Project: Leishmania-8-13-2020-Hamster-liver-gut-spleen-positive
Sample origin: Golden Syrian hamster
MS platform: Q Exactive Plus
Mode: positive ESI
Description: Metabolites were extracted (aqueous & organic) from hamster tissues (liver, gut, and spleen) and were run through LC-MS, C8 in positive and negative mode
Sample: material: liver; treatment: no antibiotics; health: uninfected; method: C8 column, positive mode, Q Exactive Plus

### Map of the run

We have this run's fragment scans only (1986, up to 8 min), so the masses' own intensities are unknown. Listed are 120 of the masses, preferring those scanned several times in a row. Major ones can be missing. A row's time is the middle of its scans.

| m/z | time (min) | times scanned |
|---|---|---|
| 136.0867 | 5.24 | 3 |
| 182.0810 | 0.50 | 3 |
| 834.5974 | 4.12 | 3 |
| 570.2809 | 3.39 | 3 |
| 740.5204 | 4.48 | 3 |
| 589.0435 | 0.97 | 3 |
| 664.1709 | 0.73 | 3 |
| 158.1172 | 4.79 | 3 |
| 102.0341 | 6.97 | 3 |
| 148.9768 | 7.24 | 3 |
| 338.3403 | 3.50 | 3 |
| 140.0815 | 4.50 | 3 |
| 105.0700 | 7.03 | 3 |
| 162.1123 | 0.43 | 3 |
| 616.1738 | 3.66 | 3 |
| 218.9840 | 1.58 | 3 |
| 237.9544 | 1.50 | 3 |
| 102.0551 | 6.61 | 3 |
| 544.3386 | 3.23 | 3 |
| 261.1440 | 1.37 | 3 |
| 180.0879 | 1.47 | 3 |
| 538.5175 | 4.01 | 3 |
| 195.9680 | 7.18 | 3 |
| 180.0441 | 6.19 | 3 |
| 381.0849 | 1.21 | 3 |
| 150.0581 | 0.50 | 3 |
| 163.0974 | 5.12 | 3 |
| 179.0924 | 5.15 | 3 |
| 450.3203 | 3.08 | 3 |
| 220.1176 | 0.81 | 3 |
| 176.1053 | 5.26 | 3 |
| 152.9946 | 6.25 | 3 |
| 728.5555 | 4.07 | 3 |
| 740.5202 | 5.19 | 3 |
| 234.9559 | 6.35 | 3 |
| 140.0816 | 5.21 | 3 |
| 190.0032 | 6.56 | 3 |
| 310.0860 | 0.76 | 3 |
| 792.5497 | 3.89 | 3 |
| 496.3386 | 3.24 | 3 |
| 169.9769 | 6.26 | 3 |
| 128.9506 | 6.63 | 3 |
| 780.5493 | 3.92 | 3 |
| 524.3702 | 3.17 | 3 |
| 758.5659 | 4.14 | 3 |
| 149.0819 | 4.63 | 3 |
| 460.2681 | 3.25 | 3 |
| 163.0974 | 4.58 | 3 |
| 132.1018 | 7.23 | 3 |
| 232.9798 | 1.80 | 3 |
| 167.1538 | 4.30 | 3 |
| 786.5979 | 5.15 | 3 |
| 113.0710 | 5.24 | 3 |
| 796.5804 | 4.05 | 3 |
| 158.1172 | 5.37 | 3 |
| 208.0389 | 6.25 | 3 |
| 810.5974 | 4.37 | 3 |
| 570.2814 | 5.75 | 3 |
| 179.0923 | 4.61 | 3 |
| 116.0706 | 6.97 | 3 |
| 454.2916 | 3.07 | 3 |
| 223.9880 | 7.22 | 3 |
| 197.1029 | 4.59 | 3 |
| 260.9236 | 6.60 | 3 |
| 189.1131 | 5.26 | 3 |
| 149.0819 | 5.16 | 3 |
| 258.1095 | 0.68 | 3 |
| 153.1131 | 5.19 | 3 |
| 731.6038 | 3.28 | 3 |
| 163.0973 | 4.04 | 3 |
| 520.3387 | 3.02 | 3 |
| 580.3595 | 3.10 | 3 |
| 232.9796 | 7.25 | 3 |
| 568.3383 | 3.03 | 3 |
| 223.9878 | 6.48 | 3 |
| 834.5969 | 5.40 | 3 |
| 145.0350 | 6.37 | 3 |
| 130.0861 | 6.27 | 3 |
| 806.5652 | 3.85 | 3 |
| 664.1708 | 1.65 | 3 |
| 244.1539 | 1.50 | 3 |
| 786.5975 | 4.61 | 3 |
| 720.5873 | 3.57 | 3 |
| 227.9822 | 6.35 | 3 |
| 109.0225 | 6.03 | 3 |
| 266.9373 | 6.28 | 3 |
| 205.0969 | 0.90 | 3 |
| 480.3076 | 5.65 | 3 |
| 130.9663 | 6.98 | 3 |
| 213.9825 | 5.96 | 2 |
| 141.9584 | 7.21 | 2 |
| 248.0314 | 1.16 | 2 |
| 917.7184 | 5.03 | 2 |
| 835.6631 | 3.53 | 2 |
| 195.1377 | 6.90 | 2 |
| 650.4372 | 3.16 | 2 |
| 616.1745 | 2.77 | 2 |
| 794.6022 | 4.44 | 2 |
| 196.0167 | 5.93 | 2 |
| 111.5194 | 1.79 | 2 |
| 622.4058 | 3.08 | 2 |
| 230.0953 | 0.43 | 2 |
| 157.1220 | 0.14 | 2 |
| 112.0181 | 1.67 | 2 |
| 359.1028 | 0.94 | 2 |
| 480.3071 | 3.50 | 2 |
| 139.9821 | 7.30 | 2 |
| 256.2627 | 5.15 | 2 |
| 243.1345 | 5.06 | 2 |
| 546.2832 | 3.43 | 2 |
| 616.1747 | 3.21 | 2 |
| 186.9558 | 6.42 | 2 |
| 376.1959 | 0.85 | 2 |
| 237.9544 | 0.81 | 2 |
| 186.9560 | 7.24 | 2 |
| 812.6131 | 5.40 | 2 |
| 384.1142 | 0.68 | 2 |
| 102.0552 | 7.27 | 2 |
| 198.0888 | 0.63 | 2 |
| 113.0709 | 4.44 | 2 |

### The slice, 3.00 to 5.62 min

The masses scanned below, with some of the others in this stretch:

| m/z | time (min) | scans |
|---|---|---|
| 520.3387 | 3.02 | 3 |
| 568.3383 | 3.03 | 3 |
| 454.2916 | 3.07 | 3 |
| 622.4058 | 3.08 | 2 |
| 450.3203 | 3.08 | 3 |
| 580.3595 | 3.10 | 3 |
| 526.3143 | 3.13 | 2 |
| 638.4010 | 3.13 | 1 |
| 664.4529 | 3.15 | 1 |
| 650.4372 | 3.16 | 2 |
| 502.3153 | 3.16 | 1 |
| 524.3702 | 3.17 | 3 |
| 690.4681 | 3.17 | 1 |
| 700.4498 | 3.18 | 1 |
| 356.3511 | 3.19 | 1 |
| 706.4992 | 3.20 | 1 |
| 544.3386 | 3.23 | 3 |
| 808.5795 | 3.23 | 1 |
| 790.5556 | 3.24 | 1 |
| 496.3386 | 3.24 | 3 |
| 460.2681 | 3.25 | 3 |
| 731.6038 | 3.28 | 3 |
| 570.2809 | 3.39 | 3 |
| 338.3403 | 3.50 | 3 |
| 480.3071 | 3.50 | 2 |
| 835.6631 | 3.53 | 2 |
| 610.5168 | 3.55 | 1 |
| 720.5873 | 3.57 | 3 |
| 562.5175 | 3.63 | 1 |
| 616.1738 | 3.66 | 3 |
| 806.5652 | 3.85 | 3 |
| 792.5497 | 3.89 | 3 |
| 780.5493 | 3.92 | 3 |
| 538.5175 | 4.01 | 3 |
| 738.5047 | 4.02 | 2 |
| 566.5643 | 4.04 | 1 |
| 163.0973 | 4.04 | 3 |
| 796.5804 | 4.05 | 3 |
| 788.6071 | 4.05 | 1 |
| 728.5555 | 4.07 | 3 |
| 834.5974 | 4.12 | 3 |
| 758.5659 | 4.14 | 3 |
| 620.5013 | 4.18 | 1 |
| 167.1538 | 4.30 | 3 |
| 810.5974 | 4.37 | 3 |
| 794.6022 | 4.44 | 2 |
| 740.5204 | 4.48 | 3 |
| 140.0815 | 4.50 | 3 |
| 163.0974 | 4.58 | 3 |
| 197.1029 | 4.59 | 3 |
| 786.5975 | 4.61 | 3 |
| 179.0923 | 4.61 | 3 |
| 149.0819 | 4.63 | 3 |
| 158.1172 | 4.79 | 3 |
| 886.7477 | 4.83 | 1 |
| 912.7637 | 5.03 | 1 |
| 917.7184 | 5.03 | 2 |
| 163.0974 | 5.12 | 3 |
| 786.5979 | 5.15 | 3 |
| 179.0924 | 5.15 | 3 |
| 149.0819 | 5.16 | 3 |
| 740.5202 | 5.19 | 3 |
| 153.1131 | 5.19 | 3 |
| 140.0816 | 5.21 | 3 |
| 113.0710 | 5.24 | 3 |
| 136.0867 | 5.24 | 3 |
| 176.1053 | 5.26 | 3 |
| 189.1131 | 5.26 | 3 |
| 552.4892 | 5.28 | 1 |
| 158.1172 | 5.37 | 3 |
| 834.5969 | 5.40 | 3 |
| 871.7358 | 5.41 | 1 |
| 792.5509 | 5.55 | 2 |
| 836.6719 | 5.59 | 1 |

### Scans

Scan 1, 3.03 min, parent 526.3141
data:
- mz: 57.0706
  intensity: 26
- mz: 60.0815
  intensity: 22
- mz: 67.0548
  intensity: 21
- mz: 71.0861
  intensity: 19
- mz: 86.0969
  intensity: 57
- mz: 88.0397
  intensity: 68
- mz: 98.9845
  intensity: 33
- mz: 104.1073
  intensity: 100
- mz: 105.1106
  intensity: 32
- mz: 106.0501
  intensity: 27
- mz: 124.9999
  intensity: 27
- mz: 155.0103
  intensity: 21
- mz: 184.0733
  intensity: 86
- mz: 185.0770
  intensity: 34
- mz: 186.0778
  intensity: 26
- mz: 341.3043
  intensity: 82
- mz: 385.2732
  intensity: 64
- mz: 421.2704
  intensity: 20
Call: Tentatively the lipid LPS 18:0 (C24H48NO9P, [M+H]+).
Peaks:
- 57.0706: C4H9+
- 60.0815: C3H10N+
- 67.0548: C5H7+
- 71.0861: C5H11+
- 86.0969: C5H12N+
- 88.0397: C3H6NO2+
- 98.9845: H4O4P+
- 104.1073: C5H14NO+
- 106.0501: C3H8NO3+
- 124.9999: C2H6O4P+
- 155.0103: C3H8O5P+
- 184.0733: C5H15NO4P+
- 341.3043: C21H41O3+ (loss of C3H8NO6P)
- 385.2732: C18H42O6P+ (loss of C6H7NO3)
- 421.2704: C21H42O6P+ (loss of C3H7NO3)

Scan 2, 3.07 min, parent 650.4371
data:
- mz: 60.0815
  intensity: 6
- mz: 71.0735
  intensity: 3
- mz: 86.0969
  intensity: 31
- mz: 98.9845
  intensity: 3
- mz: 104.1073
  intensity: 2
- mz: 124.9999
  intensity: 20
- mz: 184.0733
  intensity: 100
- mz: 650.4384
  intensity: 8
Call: Likely the lipid PC 25:1;O (C33H65NO9P, [M]+).
Peaks:
- 60.0815: C3H10N+
- 86.0969: C5H12N+
- 124.9999: C2H6O4P+
- 184.0733: C5H15NO4P+
- 650.4384: C33H65NO9P+ (precursor)

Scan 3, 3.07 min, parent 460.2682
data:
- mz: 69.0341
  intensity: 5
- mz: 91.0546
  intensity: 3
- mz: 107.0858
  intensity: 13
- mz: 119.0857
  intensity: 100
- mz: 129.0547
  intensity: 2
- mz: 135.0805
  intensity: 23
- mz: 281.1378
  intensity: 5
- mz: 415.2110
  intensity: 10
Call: Neutral losses: C2H7N to 415.2110. Ranked ion formulas (unconfirmed): C26H38NO6+, score 0.86. If C26H38NO6+: fragment formulas: 415.2110 C24H31O6+, 281.1378 C15H21O5+, 135.0805 C9H11O+, 119.0857 C9H11+, 107.0858 C8H11+, 69.0341 C4H5O+.

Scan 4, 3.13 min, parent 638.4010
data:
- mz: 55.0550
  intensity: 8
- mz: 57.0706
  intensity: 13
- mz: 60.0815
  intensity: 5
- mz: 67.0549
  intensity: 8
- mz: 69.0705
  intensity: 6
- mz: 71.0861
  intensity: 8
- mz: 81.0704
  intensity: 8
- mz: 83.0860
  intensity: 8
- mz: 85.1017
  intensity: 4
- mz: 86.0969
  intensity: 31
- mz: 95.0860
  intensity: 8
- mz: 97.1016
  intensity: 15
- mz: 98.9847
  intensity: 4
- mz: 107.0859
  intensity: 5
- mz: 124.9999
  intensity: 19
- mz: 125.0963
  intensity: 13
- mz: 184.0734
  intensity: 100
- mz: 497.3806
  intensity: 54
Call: By mass alone: 125.0963 C8H13O+, 107.0859 C8H11+, 97.1016 C7H13+, 95.0860 C7H11+, 86.0969 C5H12N+, 83.0860 C6H11+, 81.0704 C6H9+, 71.0861 C5H11+, 69.0705 C5H9+, 67.0549 C5H7+, 60.0815 C3H10N+, 57.0706 C4H9+, 55.0550 C4H7+.

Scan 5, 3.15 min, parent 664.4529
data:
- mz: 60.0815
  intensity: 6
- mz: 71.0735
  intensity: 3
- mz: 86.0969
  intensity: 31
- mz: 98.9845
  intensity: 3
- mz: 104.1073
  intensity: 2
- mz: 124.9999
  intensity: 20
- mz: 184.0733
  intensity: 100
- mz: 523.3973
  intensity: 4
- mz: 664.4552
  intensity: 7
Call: Likely the lipid PC 26:1;O (C34H66NO9P, [M+H]+).
Peaks:
- 60.0815: C3H10N+
- 86.0969: C5H12N+
- 124.9999: C2H6O4P+
- 184.0733: C5H15NO4P+
- 664.4552: C34H67NO9P+ (precursor)

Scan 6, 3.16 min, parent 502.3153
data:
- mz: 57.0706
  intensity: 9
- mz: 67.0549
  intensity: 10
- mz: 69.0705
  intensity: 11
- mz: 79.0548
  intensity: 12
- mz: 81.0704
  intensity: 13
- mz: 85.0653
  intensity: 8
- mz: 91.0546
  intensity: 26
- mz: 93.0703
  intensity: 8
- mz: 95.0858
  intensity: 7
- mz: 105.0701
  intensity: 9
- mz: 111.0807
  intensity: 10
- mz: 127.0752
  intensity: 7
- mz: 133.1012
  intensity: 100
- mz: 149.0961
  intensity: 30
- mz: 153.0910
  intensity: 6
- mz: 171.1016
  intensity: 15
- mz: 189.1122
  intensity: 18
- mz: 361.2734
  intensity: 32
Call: Likely CCCc1ccc(C2OC(C(O)CO)C3OC(c4ccc(CCC)cc4)OC(CCC)C3O2)cc1 (C29H40O6, [M+NH4]+).
Peaks:
- 57.0706: C4H9+
- 67.0549: C5H7+
- 69.0705: C5H9+
- 79.0548: C6H7+
- 81.0704: C6H9+
- 85.0653: C5H9O+
- 91.0546: C7H7+ benzyl/tropylium
- 93.0703: C7H9+
- 95.0858: C7H11+
- 105.0701: C8H9+
- 111.0807: C7H11O+
- 127.0752: C7H11O2+
- 133.1012: C10H13+
- 149.0961: C10H13O+
- 153.0910: C9H13O2+
- 171.1016: C9H15O3+
- 189.1122: C9H17O4+
- 361.2734: C23H37O3+ (loss of C6H7NO3)
Ranked candidates for C29H40O6 [M+NH4]+:
- CCCc1ccc(C2OC(C(O)CO)C3OC(c4ccc(CCC)cc4)OC(CCC)C3O2)cc1 (73%)
- something else (27%)

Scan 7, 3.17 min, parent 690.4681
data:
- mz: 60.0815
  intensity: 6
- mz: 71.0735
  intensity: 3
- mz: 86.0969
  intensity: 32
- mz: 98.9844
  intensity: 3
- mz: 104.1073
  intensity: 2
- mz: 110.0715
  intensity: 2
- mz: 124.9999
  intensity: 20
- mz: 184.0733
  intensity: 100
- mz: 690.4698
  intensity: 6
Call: Tentative composition C36H69NO9P+. Another ion of the same compound would help confirm this.
Peaks:
- 60.0815: C3H10N+
- 86.0969: C5H12N+
- 124.9999: C2H6O4P+
- 184.0733: C5H15NO4P+
- 690.4698: C36H69NO9P+ (precursor)

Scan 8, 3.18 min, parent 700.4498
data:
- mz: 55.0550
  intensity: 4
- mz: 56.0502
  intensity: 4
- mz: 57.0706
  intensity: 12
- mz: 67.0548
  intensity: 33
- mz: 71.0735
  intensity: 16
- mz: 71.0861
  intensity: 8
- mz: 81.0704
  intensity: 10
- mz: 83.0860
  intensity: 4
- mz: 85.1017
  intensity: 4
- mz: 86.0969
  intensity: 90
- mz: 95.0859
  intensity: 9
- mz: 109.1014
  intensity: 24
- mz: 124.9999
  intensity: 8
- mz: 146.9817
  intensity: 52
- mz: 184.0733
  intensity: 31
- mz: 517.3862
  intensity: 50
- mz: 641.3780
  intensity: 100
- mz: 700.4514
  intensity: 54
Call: Likely the lipid PC 27:1;O (C35H68NO9P, [M+Na]+).
Peaks:
- 55.0550: C4H7+
- 56.0502: C3H6N+
- 57.0706: C4H9+
- 67.0548: C5H7+
- 71.0861: C5H11+
- 81.0704: C6H9+
- 85.1017: C6H13+
- 86.0969: C5H12N+
- 95.0859: C7H11+
- 109.1014: C8H13+
- 146.9817: C2H5NaO4P+
- 517.3862: C30H54NaO5+ (loss of C5H14NO4P)
- 641.3780: C32H59NaO9P+ (loss of C3H9N)
- 700.4514: C35H68NNaO9P+ (precursor)

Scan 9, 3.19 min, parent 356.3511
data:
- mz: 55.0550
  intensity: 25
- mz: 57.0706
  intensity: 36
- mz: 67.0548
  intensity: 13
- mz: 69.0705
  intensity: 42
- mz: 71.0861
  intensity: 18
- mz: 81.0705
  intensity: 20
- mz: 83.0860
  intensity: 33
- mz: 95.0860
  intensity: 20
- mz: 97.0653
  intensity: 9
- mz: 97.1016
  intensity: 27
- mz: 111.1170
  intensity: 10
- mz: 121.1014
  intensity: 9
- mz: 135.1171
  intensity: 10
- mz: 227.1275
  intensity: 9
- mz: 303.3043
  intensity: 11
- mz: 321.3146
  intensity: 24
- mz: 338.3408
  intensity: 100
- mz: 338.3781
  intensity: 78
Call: The ion is C22H46NO2+.
Peaks:
- 55.0550: C4H7+
- 57.0706: C4H9+
- 67.0548: C5H7+
- 69.0705: C5H9+
- 71.0861: C5H11+
- 81.0705: C6H9+
- 83.0860: C6H11+
- 95.0860: C7H11+
- 97.0653: C6H9O+
- 97.1016: C7H13+
- 111.1170: C8H15+
- 121.1014: C9H13+
- 135.1171: C10H15+
- 303.3043: C22H39+ (loss of 2 H2O + NH3)
- 321.3146: C22H41O+ (loss of H2O + NH3)

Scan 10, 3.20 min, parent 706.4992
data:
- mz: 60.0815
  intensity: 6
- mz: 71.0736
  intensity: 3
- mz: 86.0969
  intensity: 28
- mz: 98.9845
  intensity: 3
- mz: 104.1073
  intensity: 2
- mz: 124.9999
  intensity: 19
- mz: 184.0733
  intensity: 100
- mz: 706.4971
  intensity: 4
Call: Ranked ion formulas (unconfirmed): C37H73NO9P+, score 0.85. If right, neutral C37H72NO9P, [M+H]+. If C37H73NO9P+: fragments: 184.0733 C5H15NO4P+, 124.9999 C2H6O4P+, 86.0969 C5H12N+, 60.0815 C3H10N+.

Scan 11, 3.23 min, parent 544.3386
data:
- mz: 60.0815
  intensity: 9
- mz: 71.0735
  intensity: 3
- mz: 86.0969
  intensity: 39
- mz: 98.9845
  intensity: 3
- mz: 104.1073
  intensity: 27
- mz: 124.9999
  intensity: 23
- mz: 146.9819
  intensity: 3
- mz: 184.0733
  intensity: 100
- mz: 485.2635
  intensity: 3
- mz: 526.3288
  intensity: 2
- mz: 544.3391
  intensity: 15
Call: Tentatively the lipid LPC 20:4 (C28H50NO7P, [M+H]+).
Peaks:
- 60.0815: C3H10N+
- 86.0969: C5H12N+
- 104.1073: C5H14NO+
- 124.9999: C2H6O4P+
- 184.0733: C5H15NO4P+
- 544.3391: C28H51NO7P+ (precursor)

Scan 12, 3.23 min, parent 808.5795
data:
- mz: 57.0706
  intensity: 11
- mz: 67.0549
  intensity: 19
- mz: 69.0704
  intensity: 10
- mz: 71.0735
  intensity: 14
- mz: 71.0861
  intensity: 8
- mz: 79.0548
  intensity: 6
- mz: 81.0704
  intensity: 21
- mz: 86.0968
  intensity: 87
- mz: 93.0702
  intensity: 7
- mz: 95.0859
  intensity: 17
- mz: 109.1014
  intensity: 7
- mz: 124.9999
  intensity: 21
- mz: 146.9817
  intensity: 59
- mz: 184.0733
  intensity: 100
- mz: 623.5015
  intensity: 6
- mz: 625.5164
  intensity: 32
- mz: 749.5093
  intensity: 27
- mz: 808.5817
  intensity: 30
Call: Tentative composition C44H84NNaO8P+. Likely class: Glycerophospholipids.
Peaks:
- 57.0706: C4H9+
- 67.0549: C5H7+
- 69.0704: C5H9+
- 71.0861: C5H11+
- 79.0548: C6H7+
- 81.0704: C6H9+
- 86.0968: C5H12N+
- 93.0702: C7H9+
- 95.0859: C7H11+
- 109.1014: C8H13+
- 146.9817: C2H5NaO4P+
- 749.5093: C41H75NaO8P+ (loss of C3H9N)
- 808.5817: C44H84NNaO8P+ (precursor)

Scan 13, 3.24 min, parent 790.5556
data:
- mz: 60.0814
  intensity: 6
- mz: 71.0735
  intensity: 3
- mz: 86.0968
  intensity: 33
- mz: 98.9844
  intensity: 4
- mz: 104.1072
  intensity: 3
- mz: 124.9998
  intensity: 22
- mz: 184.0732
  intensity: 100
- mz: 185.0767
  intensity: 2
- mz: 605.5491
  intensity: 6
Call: Tentatively the lipid PC 34:2;O2 (C42H80NO10P, [M+H]+).
Peaks:
- 60.0814: C3H10N+
- 86.0968: C5H12N+
- 124.9998: C2H6O4P+
- 184.0732: C5H15NO4P+
- 605.5491: C39H73O4+ (loss of C3H8NO6P)

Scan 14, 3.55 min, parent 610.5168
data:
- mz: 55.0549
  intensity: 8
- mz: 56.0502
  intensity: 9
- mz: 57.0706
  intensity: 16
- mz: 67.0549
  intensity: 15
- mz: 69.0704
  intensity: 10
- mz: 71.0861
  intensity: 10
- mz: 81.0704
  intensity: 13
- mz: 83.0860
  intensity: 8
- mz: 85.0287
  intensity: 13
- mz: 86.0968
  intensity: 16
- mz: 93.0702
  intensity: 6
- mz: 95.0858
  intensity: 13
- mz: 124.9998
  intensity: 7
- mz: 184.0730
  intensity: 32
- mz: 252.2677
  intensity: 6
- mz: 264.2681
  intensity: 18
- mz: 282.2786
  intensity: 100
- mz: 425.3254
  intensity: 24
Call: By mass alone: 95.0858 C7H11+, 93.0702 C7H9+, 86.0968 C5H12N+, 85.0287 C4H5O2+, 83.0860 C6H11+, 81.0704 C6H9+, 71.0861 C5H11+, 69.0704 C5H9+, 67.0549 C5H7+, 57.0706 C4H9+, 56.0502 C3H6N+, 55.0549 C4H7+.

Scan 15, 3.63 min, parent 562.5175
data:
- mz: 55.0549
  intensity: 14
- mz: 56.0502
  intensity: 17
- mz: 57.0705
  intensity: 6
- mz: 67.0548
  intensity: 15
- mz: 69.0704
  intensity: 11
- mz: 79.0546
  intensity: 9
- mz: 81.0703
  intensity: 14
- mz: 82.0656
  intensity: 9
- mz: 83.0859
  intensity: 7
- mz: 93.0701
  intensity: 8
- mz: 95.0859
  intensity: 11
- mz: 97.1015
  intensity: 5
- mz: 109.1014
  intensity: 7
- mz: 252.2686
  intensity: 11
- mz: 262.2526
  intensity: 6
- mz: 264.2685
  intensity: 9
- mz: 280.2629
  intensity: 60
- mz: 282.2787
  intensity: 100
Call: Tentative composition C36H68NO3+.
Peaks:
- 55.0549: C4H7+
- 56.0502: C3H6N+
- 57.0705: C4H9+
- 67.0548: C5H7+
- 69.0704: C5H9+
- 79.0546: C6H7+
- 81.0703: C6H9+
- 82.0656: C5H8N+
- 83.0859: C6H11+
- 93.0701: C7H9+
- 95.0859: C7H11+
- 97.1015: C7H13+
- 109.1014: C8H13+
- 252.2686: C17H34N+
- 262.2526: C18H32N+
- 264.2685: C18H34N+
- 280.2629: C18H34NO+
- 282.2787: C18H36NO+

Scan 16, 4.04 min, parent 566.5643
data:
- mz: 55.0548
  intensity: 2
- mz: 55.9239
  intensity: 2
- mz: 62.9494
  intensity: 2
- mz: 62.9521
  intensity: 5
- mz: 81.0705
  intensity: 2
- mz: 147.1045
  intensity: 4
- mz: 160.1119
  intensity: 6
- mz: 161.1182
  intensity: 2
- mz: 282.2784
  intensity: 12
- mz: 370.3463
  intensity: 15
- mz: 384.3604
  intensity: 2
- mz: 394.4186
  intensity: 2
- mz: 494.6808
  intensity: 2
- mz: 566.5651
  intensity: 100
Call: By mass alone: 160.1119 C11H14N+, 81.0705 C6H9+, 55.0548 C4H7+.

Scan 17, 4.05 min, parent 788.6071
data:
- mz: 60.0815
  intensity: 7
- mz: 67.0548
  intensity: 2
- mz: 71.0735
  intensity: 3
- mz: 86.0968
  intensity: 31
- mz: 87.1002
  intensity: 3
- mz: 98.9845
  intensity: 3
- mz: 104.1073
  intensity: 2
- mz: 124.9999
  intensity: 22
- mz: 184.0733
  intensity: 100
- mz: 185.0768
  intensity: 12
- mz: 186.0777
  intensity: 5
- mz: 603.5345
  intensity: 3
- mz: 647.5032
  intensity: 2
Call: Tentative composition C44H85NO8P+. The selected precursor is its M+2 isotope peak.

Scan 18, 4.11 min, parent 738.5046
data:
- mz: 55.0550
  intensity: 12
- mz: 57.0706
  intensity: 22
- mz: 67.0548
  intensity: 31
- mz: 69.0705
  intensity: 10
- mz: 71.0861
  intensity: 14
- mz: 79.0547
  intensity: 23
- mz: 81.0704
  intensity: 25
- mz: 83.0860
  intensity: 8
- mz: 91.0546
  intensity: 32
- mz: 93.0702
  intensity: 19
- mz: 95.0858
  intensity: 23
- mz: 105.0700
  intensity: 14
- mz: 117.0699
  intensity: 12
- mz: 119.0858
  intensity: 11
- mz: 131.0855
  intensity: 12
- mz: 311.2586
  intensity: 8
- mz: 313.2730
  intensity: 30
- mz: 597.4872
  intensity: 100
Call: Likely the lipid PE 34:2 (C39H74NO8P, [M+Na]+). Another ion of the same compound would help confirm this.
Peaks:
- 55.0550: C4H7+
- 57.0706: C4H9+
- 67.0548: C5H7+
- 69.0705: C5H9+
- 71.0861: C5H11+
- 79.0547: C6H7+
- 81.0704: C6H9+
- 83.0860: C6H11+
- 91.0546: C7H7+
- 93.0702: C7H9+
- 95.0858: C7H11+
- 105.0700: C8H9+
- 117.0699: C9H9+
- 119.0858: C9H11+
- 131.0855: C10H11+
- 311.2586: C19H35O3+
- 313.2730: C19H37O3+

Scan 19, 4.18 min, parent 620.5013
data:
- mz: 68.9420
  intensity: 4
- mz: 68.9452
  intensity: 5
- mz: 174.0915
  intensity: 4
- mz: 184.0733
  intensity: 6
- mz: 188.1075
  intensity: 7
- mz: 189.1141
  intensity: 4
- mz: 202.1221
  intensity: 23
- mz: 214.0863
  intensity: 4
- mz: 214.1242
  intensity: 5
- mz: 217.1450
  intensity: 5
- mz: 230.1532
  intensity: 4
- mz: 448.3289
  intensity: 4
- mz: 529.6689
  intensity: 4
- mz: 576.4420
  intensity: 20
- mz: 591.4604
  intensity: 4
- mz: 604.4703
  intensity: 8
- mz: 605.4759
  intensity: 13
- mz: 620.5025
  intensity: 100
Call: Tentative composition C34H71NO6P+. A better scan would help confirm this.

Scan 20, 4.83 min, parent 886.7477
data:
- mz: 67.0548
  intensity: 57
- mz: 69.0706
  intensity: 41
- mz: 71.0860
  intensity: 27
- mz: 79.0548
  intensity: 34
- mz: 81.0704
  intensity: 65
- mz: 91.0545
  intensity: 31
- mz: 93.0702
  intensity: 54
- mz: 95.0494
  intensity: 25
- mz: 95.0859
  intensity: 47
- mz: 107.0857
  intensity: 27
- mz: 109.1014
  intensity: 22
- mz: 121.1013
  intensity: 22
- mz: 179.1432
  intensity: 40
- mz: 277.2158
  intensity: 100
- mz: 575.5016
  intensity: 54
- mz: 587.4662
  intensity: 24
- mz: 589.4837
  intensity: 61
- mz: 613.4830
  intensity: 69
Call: Tentative composition C55H100NO7+.
Peaks:
- 67.0548: C5H7+
- 69.0706: C5H9+
- 71.0860: C5H11+
- 79.0548: C6H7+
- 81.0704: C6H9+
- 91.0545: C7H7+
- 93.0702: C7H9+
- 95.0494: C6H7O+
- 95.0859: C7H11+
- 107.0857: C8H11+
- 109.1014: C8H13+
- 121.1013: C9H13+
- 179.1432: C12H19O+
- 277.2158: C18H29O2+
- 587.4662: C37H63O5+
- 589.4837: C37H65O5+
- 613.4830: C39H65O5+

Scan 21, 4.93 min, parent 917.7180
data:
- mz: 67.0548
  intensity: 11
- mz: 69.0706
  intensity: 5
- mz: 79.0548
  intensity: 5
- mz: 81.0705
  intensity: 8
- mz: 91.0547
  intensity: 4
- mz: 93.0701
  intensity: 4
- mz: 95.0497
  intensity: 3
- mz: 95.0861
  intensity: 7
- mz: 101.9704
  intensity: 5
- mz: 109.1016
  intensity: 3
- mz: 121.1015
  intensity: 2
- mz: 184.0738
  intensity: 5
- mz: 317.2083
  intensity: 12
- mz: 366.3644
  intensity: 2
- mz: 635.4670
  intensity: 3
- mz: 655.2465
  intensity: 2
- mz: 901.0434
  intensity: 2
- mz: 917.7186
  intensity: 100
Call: By mass alone: 121.1015 C9H13+, 109.1016 C8H13+, 95.0861 C7H11+, 95.0497 C6H7O+, 93.0701 C7H9+, 91.0547 C7H7+, 81.0705 C6H9+, 79.0548 C6H7+, 69.0706 C5H9+, 67.0548 C5H7+. Commonly read as 91.0547 (benzyl or tropylium), though other structures fit.

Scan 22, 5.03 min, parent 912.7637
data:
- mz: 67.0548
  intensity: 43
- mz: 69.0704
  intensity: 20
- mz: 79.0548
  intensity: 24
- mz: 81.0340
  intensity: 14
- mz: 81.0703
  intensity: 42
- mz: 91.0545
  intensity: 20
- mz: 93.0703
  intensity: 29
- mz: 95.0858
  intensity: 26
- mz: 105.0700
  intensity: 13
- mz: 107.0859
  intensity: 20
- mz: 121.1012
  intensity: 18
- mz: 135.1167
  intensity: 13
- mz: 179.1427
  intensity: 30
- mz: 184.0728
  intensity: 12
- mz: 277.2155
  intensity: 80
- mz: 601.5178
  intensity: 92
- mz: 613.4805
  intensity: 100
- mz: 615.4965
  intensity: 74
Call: The ion is C57H102NO7+. Likely class: Glycerolipids.
Peaks:
- 67.0548: C5H7+
- 69.0704: C5H9+
- 79.0548: C6H7+
- 81.0340: C5H5O+
- 81.0703: C6H9+
- 91.0545: C7H7+
- 93.0703: C7H9+
- 95.0858: C7H11+
- 105.0700: C8H9+
- 107.0859: C8H11+
- 121.1012: C9H13+
- 135.1167: C10H15+
- 179.1427: C12H19O+
- 277.2155: C18H29O2+
- 601.5178: C39H69O4+

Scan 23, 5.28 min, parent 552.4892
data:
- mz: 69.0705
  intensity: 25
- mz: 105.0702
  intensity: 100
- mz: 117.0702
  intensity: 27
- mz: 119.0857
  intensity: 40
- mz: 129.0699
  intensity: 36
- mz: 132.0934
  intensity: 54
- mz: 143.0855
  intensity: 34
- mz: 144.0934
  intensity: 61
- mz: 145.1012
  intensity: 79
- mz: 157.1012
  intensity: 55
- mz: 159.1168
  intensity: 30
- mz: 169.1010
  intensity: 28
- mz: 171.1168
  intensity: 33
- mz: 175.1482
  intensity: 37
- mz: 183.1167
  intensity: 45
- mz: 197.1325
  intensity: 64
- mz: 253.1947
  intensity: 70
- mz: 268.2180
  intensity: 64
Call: By mass alone: 171.1168 C13H15+, 169.1010 C13H13+, 159.1168 C12H15+, 157.1012 C12H13+, 145.1012 C11H13+, 143.0855 C11H11+, 129.0699 C10H9+, 119.0857 C9H11+, 117.0702 C9H9+, 105.0702 C8H9+, 69.0705 C5H9+. Ranked ion formulas (unconfirmed): C34H67NO2P+, score 0.10.

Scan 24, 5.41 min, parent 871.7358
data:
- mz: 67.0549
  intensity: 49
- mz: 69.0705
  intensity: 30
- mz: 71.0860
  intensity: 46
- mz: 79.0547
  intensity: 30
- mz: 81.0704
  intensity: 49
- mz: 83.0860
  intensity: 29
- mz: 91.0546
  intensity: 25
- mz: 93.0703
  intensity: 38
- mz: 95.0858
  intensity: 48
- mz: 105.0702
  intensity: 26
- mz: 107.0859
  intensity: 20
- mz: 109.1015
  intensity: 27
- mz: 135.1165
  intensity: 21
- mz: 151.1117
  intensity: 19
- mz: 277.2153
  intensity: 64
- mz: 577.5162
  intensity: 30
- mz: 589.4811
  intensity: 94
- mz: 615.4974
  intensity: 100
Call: Tentative composition C55H99O7+.
Peaks:
- 67.0549: C5H7+
- 69.0705: C5H9+
- 71.0860: C5H11+
- 79.0547: C6H7+
- 81.0704: C6H9+
- 83.0860: C6H11+
- 91.0546: C7H7+
- 93.0703: C7H9+
- 95.0858: C7H11+
- 105.0702: C8H9+
- 107.0859: C8H11+
- 109.1015: C8H13+
- 135.1165: C10H15+
- 151.1117: C10H15O+
- 615.4974: C39H67O5+

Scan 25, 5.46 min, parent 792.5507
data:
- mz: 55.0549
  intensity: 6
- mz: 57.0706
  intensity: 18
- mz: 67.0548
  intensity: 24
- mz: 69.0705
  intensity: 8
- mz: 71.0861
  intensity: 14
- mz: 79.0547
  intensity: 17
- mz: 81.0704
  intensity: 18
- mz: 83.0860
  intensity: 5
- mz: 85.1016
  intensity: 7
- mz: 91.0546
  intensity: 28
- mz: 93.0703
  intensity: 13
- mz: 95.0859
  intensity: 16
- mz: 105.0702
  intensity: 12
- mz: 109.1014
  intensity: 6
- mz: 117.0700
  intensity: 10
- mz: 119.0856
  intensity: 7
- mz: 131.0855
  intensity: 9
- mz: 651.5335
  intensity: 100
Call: PE 40:6, C45H78NO8P, [M+H]+; phosphatidylethanolamine by its class-specific fragments.
Peaks:
- 55.0549: C4H7+
- 57.0706: C4H9+
- 67.0548: C5H7+
- 69.0705: C5H9+
- 71.0861: C5H11+
- 79.0547: C6H7+
- 81.0704: C6H9+
- 83.0860: C6H11+
- 85.1016: C6H13+
- 91.0546: C7H7+
- 93.0703: C7H9+
- 95.0859: C7H11+
- 105.0702: C8H9+
- 109.1014: C8H13+
- 117.0700: C9H9+
- 119.0856: C9H11+
- 131.0855: C10H11+

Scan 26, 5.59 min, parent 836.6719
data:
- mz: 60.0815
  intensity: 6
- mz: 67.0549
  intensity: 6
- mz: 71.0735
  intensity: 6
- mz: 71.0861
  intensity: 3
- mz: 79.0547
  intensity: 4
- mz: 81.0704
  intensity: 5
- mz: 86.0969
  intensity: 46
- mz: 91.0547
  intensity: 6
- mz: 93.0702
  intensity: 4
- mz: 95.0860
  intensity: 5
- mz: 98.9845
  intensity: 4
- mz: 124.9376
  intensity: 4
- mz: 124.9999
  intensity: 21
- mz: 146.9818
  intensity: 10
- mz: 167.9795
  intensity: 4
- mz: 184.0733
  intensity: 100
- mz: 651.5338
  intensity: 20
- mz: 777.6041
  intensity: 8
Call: By mass alone: 91.0547 C7H7+, 86.0969 C5H12N+, 67.0549 C5H7+, 60.0815 C3H10N+.

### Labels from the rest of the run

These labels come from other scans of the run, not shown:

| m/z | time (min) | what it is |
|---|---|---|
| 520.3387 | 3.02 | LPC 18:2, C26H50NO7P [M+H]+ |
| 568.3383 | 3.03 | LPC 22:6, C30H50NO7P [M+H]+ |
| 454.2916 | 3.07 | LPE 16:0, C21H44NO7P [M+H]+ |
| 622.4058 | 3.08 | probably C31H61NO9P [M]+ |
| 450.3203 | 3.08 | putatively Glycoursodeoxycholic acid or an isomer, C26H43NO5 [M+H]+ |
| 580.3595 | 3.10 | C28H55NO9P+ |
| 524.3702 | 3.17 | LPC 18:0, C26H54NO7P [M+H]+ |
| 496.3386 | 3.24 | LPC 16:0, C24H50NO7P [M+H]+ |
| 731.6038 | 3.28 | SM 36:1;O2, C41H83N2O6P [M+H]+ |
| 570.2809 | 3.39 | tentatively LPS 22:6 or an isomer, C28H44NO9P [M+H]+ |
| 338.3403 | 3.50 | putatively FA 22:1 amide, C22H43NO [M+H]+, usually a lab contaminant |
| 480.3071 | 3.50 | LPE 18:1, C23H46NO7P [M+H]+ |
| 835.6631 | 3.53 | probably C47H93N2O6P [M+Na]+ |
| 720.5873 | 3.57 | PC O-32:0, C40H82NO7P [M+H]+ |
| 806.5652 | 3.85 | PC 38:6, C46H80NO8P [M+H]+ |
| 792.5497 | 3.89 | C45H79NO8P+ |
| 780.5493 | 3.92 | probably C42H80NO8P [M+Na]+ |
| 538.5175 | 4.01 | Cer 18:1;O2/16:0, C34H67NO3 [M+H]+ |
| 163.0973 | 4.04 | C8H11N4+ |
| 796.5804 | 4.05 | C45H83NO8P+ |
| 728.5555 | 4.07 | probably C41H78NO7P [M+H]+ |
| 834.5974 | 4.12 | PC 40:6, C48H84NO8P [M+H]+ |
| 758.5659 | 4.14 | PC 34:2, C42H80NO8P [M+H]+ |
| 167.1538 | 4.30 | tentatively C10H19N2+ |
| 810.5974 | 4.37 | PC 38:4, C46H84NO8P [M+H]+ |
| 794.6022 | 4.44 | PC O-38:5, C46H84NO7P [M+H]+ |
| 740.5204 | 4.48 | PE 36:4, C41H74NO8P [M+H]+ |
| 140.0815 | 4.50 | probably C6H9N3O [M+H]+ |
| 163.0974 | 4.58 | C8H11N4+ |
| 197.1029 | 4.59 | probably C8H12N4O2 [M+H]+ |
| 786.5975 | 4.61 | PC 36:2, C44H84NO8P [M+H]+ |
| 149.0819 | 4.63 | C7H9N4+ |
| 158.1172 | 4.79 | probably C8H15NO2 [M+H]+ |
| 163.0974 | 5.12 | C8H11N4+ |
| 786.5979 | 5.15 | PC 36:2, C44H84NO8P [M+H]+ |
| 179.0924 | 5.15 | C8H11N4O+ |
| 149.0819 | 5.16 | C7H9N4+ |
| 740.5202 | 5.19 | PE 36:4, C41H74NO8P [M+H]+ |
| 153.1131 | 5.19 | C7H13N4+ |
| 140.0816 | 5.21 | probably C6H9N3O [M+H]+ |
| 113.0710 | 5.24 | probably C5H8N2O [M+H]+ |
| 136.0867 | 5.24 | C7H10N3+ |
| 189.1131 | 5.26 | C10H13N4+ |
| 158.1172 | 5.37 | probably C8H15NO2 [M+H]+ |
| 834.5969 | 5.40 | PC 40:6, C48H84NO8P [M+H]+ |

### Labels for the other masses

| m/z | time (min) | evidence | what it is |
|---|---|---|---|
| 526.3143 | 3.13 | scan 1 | tentatively LPS 18:0, C24H48NO9P [M+H]+ |
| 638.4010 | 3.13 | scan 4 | unlabelled |
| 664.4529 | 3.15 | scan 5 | likely PC 26:1;O, C34H66NO9P [M+H]+ |
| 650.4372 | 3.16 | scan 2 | likely PC 25:1;O, C33H65NO9P [M]+ |
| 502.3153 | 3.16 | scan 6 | likely CCCc1ccc(C2OC(C(O)CO)C3OC(c4ccc(CCC)cc4)OC(CCC)C3O2)cc1, C29H40O6 [M+NH4]+ |
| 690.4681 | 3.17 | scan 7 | tentatively C36H69NO9P+ |
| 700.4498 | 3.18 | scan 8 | likely PC 27:1;O, C35H68NO9P [M+Na]+ |
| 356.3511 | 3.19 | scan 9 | C22H46NO2+ |
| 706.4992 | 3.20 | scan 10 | unlabelled |
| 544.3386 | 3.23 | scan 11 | tentatively LPC 20:4, C28H50NO7P [M+H]+ |
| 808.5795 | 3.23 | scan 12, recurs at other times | tentatively C44H84NNaO8P+ (perhaps background, or a peak's tail) |
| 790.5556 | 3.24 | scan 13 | tentatively PC 34:2;O2, C42H80NO10P [M+H]+ |
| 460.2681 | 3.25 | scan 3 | unlabelled |
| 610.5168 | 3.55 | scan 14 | unlabelled |
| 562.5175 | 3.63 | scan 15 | tentatively C36H68NO3+ |
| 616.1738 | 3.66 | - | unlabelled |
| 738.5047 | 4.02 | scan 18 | likely PE 34:2, C39H74NO8P [M+Na]+ |
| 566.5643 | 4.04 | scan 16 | unlabelled |
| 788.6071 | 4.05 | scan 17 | perhaps an isotope peak of C44H85NO8P+ |
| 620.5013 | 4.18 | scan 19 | tentatively C34H71NO6P+ |
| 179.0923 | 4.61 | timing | probably [M+H-H2O]+ of the molecule that gives 197.1029 (C8H12N4O2) |
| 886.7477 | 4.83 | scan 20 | tentatively C55H100NO7+ |
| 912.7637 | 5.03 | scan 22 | C57H102NO7+ |
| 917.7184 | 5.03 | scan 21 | unlabelled |
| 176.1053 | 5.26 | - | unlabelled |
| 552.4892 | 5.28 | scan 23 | unlabelled |
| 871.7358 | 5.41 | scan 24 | tentatively C55H99O7+ |
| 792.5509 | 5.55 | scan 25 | PE 40:6, C45H78NO8P [M+H]+ |
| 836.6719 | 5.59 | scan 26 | unlabelled |

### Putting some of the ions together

- At 4.59 min, 2 masses probably come from one molecule, C8H12N4O2: 197.1029 [M+H]+ and 179.0923 [M+H-H2O]+.